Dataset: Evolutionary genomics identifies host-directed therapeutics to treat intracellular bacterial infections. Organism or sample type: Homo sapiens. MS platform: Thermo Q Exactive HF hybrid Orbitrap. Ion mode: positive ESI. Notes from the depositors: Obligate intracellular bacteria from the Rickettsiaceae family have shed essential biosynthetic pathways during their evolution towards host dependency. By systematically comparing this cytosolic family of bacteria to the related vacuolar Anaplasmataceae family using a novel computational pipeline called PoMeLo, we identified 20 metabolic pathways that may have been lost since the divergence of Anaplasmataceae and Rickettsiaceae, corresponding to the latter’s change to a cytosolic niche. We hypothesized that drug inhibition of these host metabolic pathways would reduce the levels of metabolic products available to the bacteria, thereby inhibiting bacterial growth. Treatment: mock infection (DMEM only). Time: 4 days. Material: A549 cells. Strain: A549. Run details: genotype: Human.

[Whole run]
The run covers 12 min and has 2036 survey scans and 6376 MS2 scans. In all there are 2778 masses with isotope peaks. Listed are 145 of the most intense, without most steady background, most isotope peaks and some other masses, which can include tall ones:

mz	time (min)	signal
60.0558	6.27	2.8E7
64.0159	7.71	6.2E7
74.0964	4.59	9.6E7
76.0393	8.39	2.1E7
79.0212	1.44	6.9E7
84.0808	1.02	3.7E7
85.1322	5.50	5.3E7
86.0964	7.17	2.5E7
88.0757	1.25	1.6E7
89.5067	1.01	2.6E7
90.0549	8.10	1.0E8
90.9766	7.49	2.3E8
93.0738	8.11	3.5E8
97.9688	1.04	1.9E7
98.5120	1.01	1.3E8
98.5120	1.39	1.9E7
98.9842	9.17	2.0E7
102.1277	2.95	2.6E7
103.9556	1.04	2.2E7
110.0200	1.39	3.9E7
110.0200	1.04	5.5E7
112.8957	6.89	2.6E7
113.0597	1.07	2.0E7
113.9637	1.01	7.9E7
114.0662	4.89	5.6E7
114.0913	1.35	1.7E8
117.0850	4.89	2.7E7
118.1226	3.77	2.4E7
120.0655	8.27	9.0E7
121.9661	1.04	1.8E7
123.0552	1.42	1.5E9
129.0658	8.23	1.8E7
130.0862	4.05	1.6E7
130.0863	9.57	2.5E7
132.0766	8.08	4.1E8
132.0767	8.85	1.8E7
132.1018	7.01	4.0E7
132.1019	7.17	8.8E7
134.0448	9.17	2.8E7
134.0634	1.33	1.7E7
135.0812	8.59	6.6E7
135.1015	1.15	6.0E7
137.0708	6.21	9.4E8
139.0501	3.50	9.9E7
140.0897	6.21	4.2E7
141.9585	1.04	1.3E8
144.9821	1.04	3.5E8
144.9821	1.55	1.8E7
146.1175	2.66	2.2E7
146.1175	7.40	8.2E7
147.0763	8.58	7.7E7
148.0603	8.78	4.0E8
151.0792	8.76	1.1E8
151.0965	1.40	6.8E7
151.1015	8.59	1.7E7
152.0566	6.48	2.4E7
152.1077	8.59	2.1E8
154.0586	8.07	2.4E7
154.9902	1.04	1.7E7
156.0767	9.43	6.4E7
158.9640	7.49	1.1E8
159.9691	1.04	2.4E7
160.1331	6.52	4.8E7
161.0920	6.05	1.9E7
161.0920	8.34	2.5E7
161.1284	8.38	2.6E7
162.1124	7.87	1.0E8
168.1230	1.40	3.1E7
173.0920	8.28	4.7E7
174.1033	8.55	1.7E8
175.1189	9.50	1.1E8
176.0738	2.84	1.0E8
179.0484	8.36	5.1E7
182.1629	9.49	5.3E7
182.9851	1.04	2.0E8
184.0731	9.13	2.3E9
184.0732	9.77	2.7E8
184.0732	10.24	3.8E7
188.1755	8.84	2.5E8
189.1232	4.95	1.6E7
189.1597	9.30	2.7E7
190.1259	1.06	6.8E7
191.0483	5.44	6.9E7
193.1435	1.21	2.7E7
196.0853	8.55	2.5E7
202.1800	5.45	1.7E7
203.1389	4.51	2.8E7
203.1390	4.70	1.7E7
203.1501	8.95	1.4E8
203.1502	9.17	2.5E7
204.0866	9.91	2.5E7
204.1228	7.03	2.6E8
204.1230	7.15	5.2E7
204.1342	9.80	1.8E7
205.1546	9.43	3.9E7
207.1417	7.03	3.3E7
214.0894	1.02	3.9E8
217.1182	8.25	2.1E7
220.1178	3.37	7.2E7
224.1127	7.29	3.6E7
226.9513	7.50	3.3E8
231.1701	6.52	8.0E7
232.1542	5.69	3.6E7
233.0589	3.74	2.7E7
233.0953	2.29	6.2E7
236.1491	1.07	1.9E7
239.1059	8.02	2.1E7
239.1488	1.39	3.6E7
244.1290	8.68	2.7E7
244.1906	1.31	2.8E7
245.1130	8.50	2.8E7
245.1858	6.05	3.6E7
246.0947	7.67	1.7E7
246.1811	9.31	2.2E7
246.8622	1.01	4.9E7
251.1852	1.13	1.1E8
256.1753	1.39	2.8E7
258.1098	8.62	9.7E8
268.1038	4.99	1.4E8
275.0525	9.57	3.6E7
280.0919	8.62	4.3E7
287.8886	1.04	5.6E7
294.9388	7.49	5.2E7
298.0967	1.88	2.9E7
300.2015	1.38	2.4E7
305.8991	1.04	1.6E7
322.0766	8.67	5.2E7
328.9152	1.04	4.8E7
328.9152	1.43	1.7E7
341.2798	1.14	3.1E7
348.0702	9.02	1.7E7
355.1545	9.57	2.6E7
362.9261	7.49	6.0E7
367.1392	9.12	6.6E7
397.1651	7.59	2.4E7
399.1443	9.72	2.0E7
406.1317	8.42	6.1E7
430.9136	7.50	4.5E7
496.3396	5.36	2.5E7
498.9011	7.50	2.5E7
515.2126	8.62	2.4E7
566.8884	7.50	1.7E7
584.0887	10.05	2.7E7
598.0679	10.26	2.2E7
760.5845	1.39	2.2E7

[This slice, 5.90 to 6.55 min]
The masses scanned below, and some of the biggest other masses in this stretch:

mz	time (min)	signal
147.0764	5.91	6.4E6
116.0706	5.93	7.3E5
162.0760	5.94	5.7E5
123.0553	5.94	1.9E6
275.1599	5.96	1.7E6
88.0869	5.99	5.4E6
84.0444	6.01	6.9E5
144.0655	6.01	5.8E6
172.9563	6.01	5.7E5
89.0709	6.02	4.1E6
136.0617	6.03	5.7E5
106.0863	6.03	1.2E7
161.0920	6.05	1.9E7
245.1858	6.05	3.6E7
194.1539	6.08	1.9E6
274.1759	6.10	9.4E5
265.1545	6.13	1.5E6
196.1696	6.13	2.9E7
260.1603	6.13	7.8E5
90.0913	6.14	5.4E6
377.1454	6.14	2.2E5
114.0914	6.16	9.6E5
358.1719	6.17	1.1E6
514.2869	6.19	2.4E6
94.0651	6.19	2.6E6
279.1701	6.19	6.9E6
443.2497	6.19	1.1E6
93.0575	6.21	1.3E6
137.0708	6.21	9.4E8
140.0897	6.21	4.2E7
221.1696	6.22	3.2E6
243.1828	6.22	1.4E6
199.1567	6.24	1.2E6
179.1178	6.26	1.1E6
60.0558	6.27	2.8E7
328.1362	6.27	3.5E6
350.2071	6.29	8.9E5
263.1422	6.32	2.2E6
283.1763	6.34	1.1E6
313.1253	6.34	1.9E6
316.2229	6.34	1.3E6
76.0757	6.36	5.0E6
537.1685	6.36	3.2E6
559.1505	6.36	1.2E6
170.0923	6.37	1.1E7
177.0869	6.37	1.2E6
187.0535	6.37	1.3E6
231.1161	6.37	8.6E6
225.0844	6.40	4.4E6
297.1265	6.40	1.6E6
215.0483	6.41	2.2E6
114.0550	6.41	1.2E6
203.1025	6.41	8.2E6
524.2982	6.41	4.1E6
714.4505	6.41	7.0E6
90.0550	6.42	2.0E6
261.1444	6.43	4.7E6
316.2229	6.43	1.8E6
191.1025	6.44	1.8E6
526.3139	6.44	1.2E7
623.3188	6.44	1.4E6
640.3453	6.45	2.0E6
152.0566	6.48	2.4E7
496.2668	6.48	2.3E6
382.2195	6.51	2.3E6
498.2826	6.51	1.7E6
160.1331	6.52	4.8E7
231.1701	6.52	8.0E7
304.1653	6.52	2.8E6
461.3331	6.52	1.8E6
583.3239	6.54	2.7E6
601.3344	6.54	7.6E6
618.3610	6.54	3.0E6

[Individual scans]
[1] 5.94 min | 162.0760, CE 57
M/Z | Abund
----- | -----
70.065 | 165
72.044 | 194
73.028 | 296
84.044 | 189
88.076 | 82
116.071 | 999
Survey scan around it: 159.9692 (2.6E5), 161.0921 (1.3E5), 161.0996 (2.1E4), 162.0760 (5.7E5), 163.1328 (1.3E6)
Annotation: Composition C6H12NO4+; not identified further.
Assigned peaks: m/z 116.071 C5H10NO2+ (loss of CH2O2); m/z 88.076 C4H10NO+ (loss of C2H2O3); m/z 84.044 C4H6NO+ (loss of C2H6O3); m/z 73.028 C3H5O2+ (loss of C3H7NO2); m/z 72.044 C3H6NO+ (loss of C3H6O3); m/z 70.065 C4H8N+ (loss of C2H4O4)

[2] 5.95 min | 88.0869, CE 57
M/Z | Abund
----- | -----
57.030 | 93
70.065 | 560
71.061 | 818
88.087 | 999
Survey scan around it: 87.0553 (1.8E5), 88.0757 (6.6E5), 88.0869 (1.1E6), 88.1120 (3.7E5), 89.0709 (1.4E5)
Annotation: C3H10N3+; most likely C3H9N3 as [M+H]+. No structure assigned.
Assigned peaks: m/z 88.087 C3H10N3+ (precursor); m/z 71.061 C3H7N2+ (loss of NH3)
Possible structures for C3H9N3 [M+H]+ (probability): 0.14 1,1-Dimethylguanidine, CN(C)C(=N)N; 0.04 1,2-dimethylguanidine, CNC(=N)NC; 0.82 other

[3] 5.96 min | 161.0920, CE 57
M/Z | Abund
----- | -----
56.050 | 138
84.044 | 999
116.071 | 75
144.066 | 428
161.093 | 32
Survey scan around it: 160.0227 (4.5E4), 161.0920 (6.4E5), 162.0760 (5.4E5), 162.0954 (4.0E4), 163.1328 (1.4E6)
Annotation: Composition C6H13N2O3+; not identified further.
Assigned peaks: m/z 161.093 C6H13N2O3+ (precursor); m/z 144.066 C6H10NO3+ (loss of NH3); m/z 116.071 C5H10NO2+ (loss of CH3NO); m/z 84.044 C4H6NO+ (loss of C2H7NO2); m/z 56.050 C3H6N+

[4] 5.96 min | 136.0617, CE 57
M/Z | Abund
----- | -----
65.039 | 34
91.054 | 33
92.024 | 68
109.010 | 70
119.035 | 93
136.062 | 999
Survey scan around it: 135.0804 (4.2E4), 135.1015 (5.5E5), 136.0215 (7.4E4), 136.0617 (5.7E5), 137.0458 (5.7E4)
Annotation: Composition C5H6N5+; not identified further. Likely class: Imidazopyrimidines.
Assigned peaks: m/z 136.062 C5H6N5+ (precursor); m/z 119.035 C5H3N4+ (loss of NH3); m/z 92.024 C4H2N3+ (loss of CH4N2)

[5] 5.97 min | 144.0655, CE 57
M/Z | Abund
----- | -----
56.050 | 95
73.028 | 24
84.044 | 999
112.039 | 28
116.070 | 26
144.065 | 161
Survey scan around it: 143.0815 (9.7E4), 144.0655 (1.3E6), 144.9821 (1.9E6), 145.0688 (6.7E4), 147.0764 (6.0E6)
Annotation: Composition C6H10NO3+; not identified further.
Assigned peaks: m/z 144.065 C6H10NO3+ (precursor); m/z 84.044 C4H6NO+ (loss of C2H4O2); m/z 56.050 C3H6N+ (loss of C3H4O3)

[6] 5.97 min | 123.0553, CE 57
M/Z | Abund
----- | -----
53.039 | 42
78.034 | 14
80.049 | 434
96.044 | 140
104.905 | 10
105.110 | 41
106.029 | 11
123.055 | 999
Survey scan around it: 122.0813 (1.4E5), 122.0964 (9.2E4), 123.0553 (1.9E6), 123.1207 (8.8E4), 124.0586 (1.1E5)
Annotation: Nicotinamide, C6H6N2O, [M+H]+, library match (level 2). SMILES NC(=O)c1cccnc1.
Assigned peaks: m/z 123.055 C6H7N2O+ (precursor); m/z 106.029 C6H4NO+ (loss of NH3); m/z 96.044 C5H6NO+ (loss of HCN); m/z 80.049 C5H6N+ (loss of HNCO); m/z 78.034 C5H4N+ (loss of CH3NO); m/z 53.039 C4H5+ (loss of C2H2N2O)

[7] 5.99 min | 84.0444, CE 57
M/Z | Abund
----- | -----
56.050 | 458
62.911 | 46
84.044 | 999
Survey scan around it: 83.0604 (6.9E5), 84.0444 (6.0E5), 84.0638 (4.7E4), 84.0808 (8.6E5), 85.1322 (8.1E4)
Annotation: C4H6NO+; most likely C4H5NO as [M+H]+. No structure assigned. This scan alone may not settle the call. The spectrum may be mixed.
Assigned peaks: m/z 84.044 C4H6NO+ (precursor); m/z 56.050 C3H6N+ (loss of CO)

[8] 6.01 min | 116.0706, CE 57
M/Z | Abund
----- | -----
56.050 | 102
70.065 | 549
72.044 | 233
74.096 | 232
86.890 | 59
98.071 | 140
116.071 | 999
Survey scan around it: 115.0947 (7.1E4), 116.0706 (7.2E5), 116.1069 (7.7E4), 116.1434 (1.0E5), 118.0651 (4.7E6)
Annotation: Composition C5H10NO2+; not identified further.
Assigned peaks: m/z 116.071 C5H10NO2+ (precursor); m/z 72.044 C3H6NO+ (loss of C2H4O); m/z 70.065 C4H8N+ (loss of CH2O2); m/z 56.050 C3H6N+ (loss of C2H4O2)
Possible structures for C5H9NO2 [M+H]+ (probability): 0.29 Proline, O=C(O)C1CCCN1; 0.71 other

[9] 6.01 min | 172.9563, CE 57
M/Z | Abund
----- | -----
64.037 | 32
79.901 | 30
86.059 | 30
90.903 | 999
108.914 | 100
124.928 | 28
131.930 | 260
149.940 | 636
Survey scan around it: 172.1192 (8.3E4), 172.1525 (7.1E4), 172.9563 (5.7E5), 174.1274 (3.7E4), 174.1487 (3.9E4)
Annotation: Likely inorganic or metal-containing ion.

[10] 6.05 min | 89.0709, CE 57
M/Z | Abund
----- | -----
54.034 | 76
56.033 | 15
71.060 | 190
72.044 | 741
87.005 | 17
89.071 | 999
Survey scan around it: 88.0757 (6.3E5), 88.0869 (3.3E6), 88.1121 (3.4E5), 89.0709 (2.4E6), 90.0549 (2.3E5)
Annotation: Composition C3H9N2O+; not identified further. This scan alone may not settle the call.
Assigned peaks: m/z 89.071 C3H9N2O+ (precursor); m/z 72.044 C3H6NO+ (loss of NH3); m/z 71.060 C3H7N2+ (loss of H2O); m/z 54.034 C3H4N+ (loss of H2O + NH3)

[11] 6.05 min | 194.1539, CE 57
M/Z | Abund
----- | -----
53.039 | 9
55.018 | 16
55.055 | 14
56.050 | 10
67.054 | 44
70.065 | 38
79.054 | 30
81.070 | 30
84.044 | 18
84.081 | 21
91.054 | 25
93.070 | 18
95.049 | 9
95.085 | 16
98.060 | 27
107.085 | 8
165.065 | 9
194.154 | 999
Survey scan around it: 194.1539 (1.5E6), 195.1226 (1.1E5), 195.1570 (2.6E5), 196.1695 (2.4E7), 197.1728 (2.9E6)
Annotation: C12H20NO+; most likely C12H19NO as [M+H]+. No structure assigned.
Assigned peaks: m/z 194.154 C12H20NO+ (precursor); m/z 107.085 C8H11+ (loss of C4H9NO); m/z 98.060 C5H8NO+ (loss of C7H12); m/z 95.085 C7H11+ (loss of C5H9NO); m/z 95.049 C6H7O+ (loss of C6H13N); m/z 93.070 C7H9+; m/z 91.054 C7H7+; m/z 84.081 C5H10N+; m/z 84.044 C4H6NO+; m/z 81.070 C6H9+; m/z 79.054 C6H7+; m/z 70.065 C4H8N+; m/z 67.054 C5H7+; m/z 56.050 C3H6N+; m/z 55.055 C4H7+; m/z 55.018 C3H3O+; m/z 53.039 C4H5+
Possible structures for C12H19NO [M+H]+ (probability): 0.15 1-azatricyclo[7.3.1.05,13]tridecan-2-one, O=C1CCC2CCCC3CCCN1C32; 0.06 4-methyl-9-azatricyclo[7.3.0.03,5]dodecan-8-one, CC1C2CCC(=O)N3CCCC3CC12; 0.05 C=CCC1CCCC(=O)N2CCCC12; 0.74 other

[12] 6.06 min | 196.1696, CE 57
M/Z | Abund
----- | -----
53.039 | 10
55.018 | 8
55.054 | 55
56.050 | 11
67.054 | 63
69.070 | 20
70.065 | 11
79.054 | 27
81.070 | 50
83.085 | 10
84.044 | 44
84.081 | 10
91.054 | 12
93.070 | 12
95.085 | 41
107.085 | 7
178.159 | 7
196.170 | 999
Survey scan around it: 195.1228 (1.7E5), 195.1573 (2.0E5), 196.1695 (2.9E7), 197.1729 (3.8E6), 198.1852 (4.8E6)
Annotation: C12H22NO+; most likely C12H21NO as [M+H]+. No structure assigned.
Assigned peaks: m/z 196.170 C12H22NO+ (precursor); m/z 178.159 C12H20N+ (loss of H2O); m/z 107.085 C8H11+ (loss of C4H11NO); m/z 95.085 C7H11+; m/z 93.070 C7H9+; m/z 91.054 C7H7+; m/z 84.081 C5H10N+; m/z 84.044 C4H6NO+; m/z 83.085 C6H11+; m/z 81.070 C6H9+; m/z 79.054 C6H7+; m/z 70.065 C4H8N+; m/z 69.070 C5H9+; m/z 67.054 C5H7+; m/z 56.050 C3H6N+; m/z 55.054 C4H7+; m/z 55.018 C3H3O+; m/z 53.039 C4H5+
Possible structures for C12H21NO [M+H]+ (probability): 0.16 5-[(E)-oct-1-enyl]pyrrolidin-2-one, CCCCCCC=CC1CCC(=O)N1; 0.84 other

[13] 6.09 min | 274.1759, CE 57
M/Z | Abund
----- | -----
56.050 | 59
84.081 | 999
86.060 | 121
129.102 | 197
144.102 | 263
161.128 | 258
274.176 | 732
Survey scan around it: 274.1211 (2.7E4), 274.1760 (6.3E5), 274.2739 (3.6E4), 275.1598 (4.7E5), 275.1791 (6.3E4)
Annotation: C12H24N3O4+; most likely C12H23N3O4 as [M+H]+. No structure assigned. Likely class: Carboxylic acids and derivatives.
Assigned peaks: m/z 274.176 C12H24N3O4+ (precursor); m/z 161.128 C7H17N2O2+; m/z 144.102 C7H14NO2+; m/z 129.102 C6H13N2O+; m/z 86.060 C4H8NO+; m/z 84.081 C5H10N+; m/z 56.050 C3H6N+

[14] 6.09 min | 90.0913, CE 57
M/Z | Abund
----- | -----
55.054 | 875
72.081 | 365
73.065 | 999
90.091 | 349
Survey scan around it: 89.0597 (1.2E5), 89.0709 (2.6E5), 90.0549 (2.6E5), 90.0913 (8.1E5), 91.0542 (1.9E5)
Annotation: Composition C4H12NO+; not identified further.
Assigned peaks: m/z 90.091 C4H12NO+ (precursor); m/z 73.065 C4H9O+ (loss of NH3); m/z 72.081 C4H10N+ (loss of H2O); m/z 55.054 C4H7+ (loss of H2O + NH3)
Possible structures for C4H11NO [M+H]+ (probability): 0.12 4-Amino-1-butanol, NCCCCO; 0.88 other

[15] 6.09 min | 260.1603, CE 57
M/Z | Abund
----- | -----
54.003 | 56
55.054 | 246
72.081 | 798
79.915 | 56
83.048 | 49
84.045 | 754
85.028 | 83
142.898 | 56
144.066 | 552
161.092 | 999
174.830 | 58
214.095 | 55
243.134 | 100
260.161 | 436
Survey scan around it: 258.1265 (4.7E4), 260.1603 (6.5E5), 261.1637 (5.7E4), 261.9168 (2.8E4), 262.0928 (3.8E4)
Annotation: C11H22N3O4+; most likely C11H21N3O4 as [M+H]+. No structure assigned. Likely class: Carboxylic acids and derivatives.
Assigned peaks: m/z 260.161 C11H22N3O4+ (precursor); m/z 243.134 C11H19N2O4+ (loss of NH3); m/z 161.092 C6H13N2O3+ (loss of C5H9NO); m/z 144.066 C6H10NO3+; m/z 85.028 C4H5O2+; m/z 84.045 C4H6NO+; m/z 72.081 C4H10N+; m/z 55.054 C4H7+
Possible structures for C11H21N3O4 [M+H]+ (probability): 0.14 COC(=O)C(CCC(N)=O)NC(=O)C(N)C(C)C (in silico); 0.86 other

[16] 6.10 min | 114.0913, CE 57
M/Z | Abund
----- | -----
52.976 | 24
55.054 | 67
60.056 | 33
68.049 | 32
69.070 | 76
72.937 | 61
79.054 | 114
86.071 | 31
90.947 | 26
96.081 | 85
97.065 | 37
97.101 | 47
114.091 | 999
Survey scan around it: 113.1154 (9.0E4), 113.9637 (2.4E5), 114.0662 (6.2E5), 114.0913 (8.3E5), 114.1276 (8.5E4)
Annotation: Composition C6H12NO+; not identified further. Possibly formed in the source.
Assigned peaks: m/z 114.091 C6H12NO+ (precursor); m/z 97.065 C6H9O+ (loss of NH3); m/z 96.081 C6H10N+ (loss of H2O); m/z 79.054 C6H7+ (loss of H2O + NH3); m/z 69.070 C5H9+ (loss of CH3NO); m/z 68.049 C4H6N+ (loss of C2H6O); m/z 55.054 C4H7+ (loss of C2H5NO)

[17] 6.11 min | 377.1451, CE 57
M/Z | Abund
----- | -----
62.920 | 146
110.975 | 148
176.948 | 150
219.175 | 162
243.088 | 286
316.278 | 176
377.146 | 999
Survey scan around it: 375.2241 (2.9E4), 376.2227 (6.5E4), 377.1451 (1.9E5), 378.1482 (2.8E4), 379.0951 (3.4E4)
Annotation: [M+H]+ of C17H20N4O6; best candidate, uncertain: Riboflavin, Cc1cc2nc3c(=O)[nH]c(=O)nc-3n(CC(O)C(O)C(O)CO)c2cc1C.

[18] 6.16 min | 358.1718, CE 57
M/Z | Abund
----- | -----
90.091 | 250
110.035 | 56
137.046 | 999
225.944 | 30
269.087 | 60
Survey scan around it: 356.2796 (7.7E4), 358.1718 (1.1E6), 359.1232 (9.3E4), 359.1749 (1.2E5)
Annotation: By mass alone: 137.046 C5H5N4O+, 110.035 C4H4N3O+, 90.091 C4H12NO+. Formula: undetermined. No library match.

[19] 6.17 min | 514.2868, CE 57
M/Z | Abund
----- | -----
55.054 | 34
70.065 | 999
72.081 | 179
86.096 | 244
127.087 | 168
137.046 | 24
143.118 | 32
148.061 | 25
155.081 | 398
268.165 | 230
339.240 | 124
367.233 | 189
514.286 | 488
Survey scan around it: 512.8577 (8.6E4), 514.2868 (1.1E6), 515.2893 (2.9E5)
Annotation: C23H40N5O8+; most likely C23H39N5O8 as [M+H]+. No structure assigned. Likely class: Polypeptides.
Assigned peaks: m/z 514.286 C23H40N5O8+ (precursor); m/z 339.240 C17H31N4O3+; m/z 268.165 C13H22N3O3+; m/z 155.081 C7H11N2O2+; m/z 127.087 C6H11N2O+; m/z 86.096 C5H12N+; m/z 72.081 C4H10N+; m/z 70.065 C4H8N+

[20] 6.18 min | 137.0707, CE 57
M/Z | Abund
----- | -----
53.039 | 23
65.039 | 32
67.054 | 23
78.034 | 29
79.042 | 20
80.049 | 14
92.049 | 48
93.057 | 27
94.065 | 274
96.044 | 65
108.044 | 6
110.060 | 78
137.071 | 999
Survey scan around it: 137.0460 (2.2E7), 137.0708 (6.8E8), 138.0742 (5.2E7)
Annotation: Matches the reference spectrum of 1-Methylnicotinamide. Formula C7H9N2O, ion [M]+, structure C[n+]1cccc(C(N)=O)c1. Regioisomers cannot be ruled out by MS2.
Assigned peaks: m/z 137.071 C7H9N2O+ (precursor); m/z 110.060 C6H8NO+ (loss of HCN); m/z 108.044 C6H6NO+ (loss of CH3N); m/z 96.044 C5H6NO+ (loss of C2H3N); m/z 94.065 C6H8N+ (loss of HNCO); m/z 92.049 C6H6N+ (loss of CH3NO); m/z 80.049 C5H6N+ (loss of C2H3NO); m/z 78.034 C5H4N+ (loss of C2H5NO); m/z 67.054 C5H7+ (loss of C2H2N2O); m/z 65.039 C5H5+ (loss of C2H4N2O); m/z 53.039 C4H5+ (loss of C3H4N2O)

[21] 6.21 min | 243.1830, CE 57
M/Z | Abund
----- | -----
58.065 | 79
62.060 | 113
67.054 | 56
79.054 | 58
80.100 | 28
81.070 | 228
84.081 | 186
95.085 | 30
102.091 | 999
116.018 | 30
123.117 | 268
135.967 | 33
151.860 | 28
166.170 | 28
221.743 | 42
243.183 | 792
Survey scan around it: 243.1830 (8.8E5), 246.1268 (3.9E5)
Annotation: By mass alone: 123.117 C9H15+, 102.091 C5H12NO+, 84.081 C5H10N+, 81.070 C6H9+, 79.054 C6H7+, 67.054 C5H7+, 62.060 C2H8NO+, 58.065 C3H8N+. Formula: undetermined. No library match.

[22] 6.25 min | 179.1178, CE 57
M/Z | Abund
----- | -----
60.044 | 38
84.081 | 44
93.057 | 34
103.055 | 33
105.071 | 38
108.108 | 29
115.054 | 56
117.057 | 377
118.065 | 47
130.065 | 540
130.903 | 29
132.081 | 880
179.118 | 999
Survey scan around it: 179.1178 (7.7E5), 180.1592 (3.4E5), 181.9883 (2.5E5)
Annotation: Composition C10H15N2O+; not identified further.
Assigned peaks: m/z 179.118 C10H15N2O+ (precursor); m/z 132.081 C9H10N+ (loss of CH5NO); m/z 130.065 C9H8N+; m/z 118.065 C8H8N+ (loss of C2H7NO); m/z 117.057 C8H7N+•; m/z 115.054 C9H7+; m/z 105.071 C8H9+ (loss of C2H6N2O); m/z 84.081 C5H10N+ (loss of C5H5NO); m/z 60.044 C2H6NO+

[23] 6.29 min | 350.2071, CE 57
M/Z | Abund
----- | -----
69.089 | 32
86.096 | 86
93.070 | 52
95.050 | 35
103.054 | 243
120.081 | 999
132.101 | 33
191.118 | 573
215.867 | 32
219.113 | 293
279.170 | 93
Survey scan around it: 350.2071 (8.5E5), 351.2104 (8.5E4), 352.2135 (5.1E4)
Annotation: C18H28N3O4+; most likely C18H27N3O4 as [M+H]+. No structure assigned.
Assigned peaks: m/z 279.170 C15H23N2O3+ (loss of C3H5NO); m/z 219.113 C12H15N2O2+; m/z 191.118 C11H15N2O+; m/z 120.081 C8H10N+; m/z 103.054 C8H7+; m/z 93.070 C7H9+; m/z 86.096 C5H12N+
Possible structures for C18H27N3O4 [M+H]+ (probability): 0.16 Ala-Phe-Leu, CC(C)CC(NC(=O)C(Cc1ccccc1)NC(=O)C(C)N)C(=O)O; 0.12 Ala-Phe-Ile, CCC(C)C(NC(=O)C(Cc1ccccc1)NC(=O)C(C)N)C(=O)O; 0.72 other

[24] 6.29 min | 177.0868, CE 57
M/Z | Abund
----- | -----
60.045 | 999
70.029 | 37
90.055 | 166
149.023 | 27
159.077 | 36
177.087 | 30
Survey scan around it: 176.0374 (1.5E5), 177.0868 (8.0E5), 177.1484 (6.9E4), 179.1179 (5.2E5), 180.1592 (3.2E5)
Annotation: C6H13N2O4+; most likely C6H12N2O4 as [M+H]+. No structure assigned.
Assigned peaks: m/z 177.087 C6H13N2O4+ (precursor); m/z 90.055 C3H8NO2+ (loss of C3H5NO2); m/z 60.045 C2H6NO+
Possible structures for C6H12N2O4 [M+H]+ (probability): 0.46 H-ser-ala-oh, CC(NC(=O)C(N)CO)C(=O)O; 0.54 other

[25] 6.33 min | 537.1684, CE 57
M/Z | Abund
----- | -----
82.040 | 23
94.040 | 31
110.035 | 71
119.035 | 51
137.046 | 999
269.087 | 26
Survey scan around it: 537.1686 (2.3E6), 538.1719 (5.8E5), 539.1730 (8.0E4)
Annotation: Composition C20H25N8O10+; not identified further.
Assigned peaks: m/z 137.046 C5H5N4O+; m/z 119.035 C5H3N4+; m/z 110.035 C4H4N3O+

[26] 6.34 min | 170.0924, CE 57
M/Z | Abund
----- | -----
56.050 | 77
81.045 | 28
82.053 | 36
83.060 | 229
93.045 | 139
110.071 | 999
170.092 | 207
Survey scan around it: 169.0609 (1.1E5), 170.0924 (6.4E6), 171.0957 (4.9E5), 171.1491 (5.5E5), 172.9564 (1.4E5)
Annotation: [M+H]+ of Histidine methyl ester (C7H11N3O2); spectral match. COC(=O)C(N)Cc1cnc[nH]1.
Assigned peaks: m/z 170.092 C7H12N3O2+ (precursor); m/z 110.071 C5H8N3+ histidine immonium; m/z 93.045 C5H5N2+ (loss of C2H7NO2); m/z 83.060 C4H7N2+ (piece *Cc1cnc[nH]1); m/z 81.045 C4H5N2+ (piece *Cc1cnc[nH]1); m/z 56.050 C3H6N+

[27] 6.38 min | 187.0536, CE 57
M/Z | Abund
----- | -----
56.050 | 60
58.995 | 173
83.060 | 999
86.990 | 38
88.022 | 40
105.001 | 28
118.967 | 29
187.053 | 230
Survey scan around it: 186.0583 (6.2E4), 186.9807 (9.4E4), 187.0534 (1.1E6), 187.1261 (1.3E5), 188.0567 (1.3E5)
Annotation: Composition C7H11N2O2S+; not identified further.
Assigned peaks: m/z 187.053 C7H11N2O2S+ (precursor); m/z 88.022 C3H6NS+ (loss of C4H5NO2); m/z 83.060 C4H7N2+; m/z 58.995 C2H3S+; m/z 56.050 C3H6N+
Possible structures for C7H10N2O2S [M+H]+ (probability): 0.41 CC=C(N)C1=NC(C(=O)O)CS1; 0.05 O=C(O)C(CS)Nc1ccc[nH]1 (in silico); 0.54 other

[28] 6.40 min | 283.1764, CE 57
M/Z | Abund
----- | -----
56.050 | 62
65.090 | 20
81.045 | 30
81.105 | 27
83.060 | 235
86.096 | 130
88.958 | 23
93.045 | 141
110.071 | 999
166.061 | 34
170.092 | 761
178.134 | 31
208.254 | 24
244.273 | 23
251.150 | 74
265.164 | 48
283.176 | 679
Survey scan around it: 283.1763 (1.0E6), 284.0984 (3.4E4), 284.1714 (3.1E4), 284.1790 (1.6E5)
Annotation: C13H23N4O3+; most likely C13H22N4O3 as [M+H]+. No structure assigned. Likely class: Carboxylic acids and derivatives.
Assigned peaks: m/z 283.176 C13H23N4O3+ (precursor); m/z 251.150 C12H19N4O2+ (loss of CH4O); m/z 170.092 C7H12N3O2+; m/z 110.071 C5H8N3+; m/z 93.045 C5H5N2+; m/z 86.096 C5H12N+; m/z 83.060 C4H7N2+; m/z 56.050 C3H6N+
Possible structures for C13H22N4O3 [M+H]+ (probability): 0.19 COC(=O)C(Cc1cnc[nH]1)NC(=O)C(N)CC(C)C (in silico); 0.81 other

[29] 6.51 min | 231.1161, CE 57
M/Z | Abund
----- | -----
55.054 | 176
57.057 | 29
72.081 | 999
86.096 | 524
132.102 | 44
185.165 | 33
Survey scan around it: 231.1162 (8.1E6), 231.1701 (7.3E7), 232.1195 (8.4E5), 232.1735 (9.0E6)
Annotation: Composition C10H19N2O2S+; not identified further.
Assigned peaks: m/z 132.102 C6H14NO2+ (loss of C4H5NS); m/z 86.096 C5H12N+; m/z 72.081 C4H10N+; m/z 55.054 C4H7+

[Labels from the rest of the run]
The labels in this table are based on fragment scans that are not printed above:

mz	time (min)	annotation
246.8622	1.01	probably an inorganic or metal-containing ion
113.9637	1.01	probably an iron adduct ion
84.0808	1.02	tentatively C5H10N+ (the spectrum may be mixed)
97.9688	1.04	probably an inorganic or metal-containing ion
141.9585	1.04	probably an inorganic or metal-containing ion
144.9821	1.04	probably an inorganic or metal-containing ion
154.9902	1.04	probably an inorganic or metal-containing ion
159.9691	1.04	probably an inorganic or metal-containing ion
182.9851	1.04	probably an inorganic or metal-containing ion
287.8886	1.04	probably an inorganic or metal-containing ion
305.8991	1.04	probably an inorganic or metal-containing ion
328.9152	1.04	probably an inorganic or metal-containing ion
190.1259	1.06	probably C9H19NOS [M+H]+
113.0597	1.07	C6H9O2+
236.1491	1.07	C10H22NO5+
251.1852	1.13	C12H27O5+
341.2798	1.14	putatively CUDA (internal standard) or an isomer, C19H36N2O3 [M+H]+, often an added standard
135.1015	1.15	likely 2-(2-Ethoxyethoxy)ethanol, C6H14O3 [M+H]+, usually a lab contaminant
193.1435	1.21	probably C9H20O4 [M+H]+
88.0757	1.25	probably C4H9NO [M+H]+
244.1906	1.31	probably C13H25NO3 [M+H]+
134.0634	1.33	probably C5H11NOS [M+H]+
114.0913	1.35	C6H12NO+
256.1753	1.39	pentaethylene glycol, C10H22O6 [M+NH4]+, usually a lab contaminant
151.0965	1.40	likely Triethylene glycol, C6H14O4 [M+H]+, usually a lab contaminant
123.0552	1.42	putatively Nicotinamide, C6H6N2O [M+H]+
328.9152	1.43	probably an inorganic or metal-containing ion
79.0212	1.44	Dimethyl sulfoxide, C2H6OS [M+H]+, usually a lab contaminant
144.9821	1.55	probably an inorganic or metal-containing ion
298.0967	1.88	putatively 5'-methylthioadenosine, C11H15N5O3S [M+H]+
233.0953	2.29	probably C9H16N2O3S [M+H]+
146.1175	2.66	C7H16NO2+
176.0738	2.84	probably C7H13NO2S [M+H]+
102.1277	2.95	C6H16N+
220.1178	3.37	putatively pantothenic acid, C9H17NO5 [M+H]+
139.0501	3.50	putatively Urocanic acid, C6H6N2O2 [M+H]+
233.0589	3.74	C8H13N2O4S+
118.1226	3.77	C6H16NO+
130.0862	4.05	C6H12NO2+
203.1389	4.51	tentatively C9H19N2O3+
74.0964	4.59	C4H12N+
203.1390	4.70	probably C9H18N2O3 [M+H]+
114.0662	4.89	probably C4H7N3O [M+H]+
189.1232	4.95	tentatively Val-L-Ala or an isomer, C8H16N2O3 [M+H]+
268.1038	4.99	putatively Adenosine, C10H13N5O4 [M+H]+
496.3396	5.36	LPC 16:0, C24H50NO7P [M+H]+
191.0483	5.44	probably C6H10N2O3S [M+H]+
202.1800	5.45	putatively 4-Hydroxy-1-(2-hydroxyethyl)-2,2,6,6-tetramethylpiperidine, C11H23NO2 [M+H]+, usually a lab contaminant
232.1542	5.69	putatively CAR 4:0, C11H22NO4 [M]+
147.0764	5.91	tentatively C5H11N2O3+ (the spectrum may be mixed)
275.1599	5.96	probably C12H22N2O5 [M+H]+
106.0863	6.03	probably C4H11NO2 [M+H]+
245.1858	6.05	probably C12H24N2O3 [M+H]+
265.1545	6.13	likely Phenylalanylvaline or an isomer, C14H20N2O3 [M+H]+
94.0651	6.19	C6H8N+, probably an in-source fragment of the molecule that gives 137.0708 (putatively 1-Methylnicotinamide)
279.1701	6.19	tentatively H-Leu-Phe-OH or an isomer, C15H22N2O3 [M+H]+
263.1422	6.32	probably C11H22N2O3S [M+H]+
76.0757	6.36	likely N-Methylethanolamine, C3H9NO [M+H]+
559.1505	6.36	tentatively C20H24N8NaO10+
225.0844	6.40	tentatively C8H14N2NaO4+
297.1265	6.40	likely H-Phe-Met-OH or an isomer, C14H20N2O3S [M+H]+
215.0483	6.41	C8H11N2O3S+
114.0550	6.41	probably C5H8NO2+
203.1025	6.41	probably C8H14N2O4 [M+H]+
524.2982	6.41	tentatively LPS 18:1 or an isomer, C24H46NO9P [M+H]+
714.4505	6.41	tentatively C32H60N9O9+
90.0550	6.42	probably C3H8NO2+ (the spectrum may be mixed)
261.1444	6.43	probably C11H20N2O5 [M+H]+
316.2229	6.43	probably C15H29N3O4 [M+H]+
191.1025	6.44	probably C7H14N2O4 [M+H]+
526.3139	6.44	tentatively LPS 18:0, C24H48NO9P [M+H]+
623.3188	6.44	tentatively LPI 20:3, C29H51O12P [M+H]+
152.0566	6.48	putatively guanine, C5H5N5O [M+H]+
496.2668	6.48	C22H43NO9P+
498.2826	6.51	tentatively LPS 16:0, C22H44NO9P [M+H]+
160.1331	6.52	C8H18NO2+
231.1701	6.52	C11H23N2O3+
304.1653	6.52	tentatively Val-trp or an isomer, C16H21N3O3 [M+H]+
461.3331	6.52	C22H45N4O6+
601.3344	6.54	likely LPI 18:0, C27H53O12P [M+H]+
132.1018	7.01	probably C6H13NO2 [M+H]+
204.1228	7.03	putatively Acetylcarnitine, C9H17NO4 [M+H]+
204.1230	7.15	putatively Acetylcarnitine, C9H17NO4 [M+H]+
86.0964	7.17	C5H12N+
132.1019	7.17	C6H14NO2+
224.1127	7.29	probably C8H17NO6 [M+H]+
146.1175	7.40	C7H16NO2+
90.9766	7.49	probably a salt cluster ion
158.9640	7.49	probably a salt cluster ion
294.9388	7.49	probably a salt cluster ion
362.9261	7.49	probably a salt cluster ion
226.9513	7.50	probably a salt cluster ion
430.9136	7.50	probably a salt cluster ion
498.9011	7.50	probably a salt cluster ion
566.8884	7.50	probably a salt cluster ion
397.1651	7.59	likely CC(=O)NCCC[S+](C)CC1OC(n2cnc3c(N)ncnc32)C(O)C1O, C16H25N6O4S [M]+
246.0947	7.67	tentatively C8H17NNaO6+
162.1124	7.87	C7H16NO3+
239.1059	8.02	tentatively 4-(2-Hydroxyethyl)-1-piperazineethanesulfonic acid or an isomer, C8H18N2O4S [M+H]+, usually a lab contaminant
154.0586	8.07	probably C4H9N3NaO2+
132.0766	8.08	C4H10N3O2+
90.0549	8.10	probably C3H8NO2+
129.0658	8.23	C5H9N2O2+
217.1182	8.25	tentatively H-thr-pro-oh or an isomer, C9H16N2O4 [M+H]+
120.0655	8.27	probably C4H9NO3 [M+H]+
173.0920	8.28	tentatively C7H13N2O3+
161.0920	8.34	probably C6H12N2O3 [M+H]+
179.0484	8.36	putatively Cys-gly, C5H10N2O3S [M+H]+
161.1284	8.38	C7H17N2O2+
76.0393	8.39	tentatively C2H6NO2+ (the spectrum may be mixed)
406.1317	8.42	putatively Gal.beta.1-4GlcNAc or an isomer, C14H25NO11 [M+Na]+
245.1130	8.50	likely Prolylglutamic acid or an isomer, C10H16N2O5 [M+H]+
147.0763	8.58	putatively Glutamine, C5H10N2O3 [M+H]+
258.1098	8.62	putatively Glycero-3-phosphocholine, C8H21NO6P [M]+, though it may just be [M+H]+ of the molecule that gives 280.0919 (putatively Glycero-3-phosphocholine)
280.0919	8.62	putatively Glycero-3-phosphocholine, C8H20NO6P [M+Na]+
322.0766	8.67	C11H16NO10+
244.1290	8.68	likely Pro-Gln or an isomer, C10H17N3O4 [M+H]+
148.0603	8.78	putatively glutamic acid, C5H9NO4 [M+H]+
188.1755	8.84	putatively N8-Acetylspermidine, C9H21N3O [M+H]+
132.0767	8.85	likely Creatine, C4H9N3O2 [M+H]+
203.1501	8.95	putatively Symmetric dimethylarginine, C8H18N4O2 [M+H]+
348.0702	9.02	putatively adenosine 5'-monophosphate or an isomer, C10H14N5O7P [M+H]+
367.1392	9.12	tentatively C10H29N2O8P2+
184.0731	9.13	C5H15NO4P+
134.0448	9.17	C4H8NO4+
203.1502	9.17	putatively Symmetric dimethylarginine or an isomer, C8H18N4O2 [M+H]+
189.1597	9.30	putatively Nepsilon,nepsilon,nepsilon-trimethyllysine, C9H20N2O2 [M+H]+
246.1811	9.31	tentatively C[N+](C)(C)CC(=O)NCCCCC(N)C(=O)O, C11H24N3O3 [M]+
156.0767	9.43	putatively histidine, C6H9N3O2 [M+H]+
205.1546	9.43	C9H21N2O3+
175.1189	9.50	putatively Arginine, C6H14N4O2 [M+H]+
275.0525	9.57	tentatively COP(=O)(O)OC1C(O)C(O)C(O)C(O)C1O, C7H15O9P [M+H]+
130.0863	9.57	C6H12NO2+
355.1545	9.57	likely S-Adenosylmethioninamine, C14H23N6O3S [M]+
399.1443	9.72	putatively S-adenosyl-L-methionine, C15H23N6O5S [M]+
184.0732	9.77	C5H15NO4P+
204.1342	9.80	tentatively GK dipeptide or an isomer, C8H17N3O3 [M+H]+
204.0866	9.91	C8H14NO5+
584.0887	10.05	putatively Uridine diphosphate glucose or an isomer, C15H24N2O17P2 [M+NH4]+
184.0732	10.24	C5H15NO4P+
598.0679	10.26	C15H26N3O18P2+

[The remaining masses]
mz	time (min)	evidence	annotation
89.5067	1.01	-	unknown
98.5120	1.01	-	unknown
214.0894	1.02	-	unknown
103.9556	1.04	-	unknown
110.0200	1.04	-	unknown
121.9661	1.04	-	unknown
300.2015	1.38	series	probably a PEG-type polymer or detergent, one of a series with steps of C2H4O
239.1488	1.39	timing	probably [M+H]+ of the molecule that gives 256.1753 (pentaethylene glycol), usually a lab contaminant
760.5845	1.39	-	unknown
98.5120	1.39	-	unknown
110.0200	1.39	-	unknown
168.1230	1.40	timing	probably [M+NH4]+ of the molecule that gives 151.0965 (likely Triethylene glycol), usually a lab contaminant
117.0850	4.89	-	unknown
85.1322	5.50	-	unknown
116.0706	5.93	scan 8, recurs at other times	C5H10NO2+ (perhaps background, or a peak's tail)
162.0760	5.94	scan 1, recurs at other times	C6H12NO4+ (perhaps background, or a peak's tail)
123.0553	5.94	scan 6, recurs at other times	putatively Nicotinamide, C6H6N2O [M+H]+ (perhaps background, or a peak's tail)
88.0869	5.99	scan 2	probably C3H9N3 [M+H]+
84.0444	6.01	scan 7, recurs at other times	probably C4H5NO [M+H]+ (the spectrum may be mixed) (perhaps background, or a peak's tail)
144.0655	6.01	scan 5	C6H10NO3+
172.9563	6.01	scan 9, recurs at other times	probably an inorganic or metal-containing ion (perhaps background, or a peak's tail)
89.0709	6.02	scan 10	probably C3H9N2O+
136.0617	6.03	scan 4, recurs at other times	C5H6N5+ (perhaps background, or a peak's tail)
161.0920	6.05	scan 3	C6H13N2O3+
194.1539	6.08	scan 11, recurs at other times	probably C12H19NO [M+H]+ (perhaps background, or a peak's tail)
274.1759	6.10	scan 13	probably C12H23N3O4 [M+H]+
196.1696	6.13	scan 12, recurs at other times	probably C12H21NO [M+H]+ (perhaps background, or a peak's tail)
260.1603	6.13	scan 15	probably C11H21N3O4 [M+H]+
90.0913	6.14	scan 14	C4H12NO+
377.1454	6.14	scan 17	tentatively Riboflavin, C17H20N4O6 [M+H]+
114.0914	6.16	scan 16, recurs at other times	C6H12NO+ (perhaps background, or a peak's tail)
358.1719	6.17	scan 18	unknown
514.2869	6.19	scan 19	probably C23H39N5O8 [M+H]+
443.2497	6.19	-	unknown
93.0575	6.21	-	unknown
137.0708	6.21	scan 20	putatively 1-Methylnicotinamide, C7H9N2O [M]+
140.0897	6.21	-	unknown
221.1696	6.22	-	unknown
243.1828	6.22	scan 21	unknown
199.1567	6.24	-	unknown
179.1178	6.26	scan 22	C10H15N2O+
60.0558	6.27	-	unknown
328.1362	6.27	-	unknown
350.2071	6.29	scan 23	probably C18H27N3O4 [M+H]+
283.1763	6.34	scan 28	probably C13H22N4O3 [M+H]+
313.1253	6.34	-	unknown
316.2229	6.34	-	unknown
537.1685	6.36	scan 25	C20H25N8O10+
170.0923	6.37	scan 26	putatively Histidine methyl ester, C7H11N3O2 [M+H]+
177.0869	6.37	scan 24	probably C6H12N2O4 [M+H]+
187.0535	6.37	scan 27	C7H11N2O2S+
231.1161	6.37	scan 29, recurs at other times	C10H19N2O2S+ (perhaps background, or a peak's tail)
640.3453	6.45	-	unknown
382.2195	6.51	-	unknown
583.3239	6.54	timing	probably [M+H-H2O]+ of the molecule that gives 601.3344 (likely LPI 18:0)
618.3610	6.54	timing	probably [M+NH4]+ of the molecule that gives 601.3344 (likely LPI 18:0)
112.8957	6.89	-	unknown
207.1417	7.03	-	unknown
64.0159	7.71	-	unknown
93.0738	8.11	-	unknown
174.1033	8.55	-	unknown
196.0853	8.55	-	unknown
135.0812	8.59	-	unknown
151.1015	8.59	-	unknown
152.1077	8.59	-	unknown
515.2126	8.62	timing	probably [2M+H]+ of the molecule that gives 280.0919 (putatively Glycero-3-phosphocholine)
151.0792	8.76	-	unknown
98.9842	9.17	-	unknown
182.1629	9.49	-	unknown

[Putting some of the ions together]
- At 1.39 min, 2 masses probably come from one molecule, pentaethylene glycol (C10H22O6), usually a lab contaminant: 256.1753 [M+NH4]+ and 239.1488 [M+H]+.
- At 1.40 min, 2 masses probably come from one molecule, likely Triethylene glycol (C6H14O4), usually a lab contaminant: 151.0965 [M+H]+ and 168.1230 [M+NH4]+.
- At 6.21 min, 2 masses probably come from one molecule, putatively 1-Methylnicotinamide (C7H9N2O): 137.0708 [M]+ and 94.0651 fragment.
- At 6.54 min, 3 masses probably come from one molecule, likely LPI 18:0 (C27H53O12P): 601.3344 [M+H]+, 618.3610 [M+NH4]+ and 583.3239 [M+H-H2O]+.
- At 8.62 min, 2 masses probably come from one molecule, putatively Glycero-3-phosphocholine (C8H20NO6P): 280.0919 [M+Na]+ and 515.2126 [2M+H]+.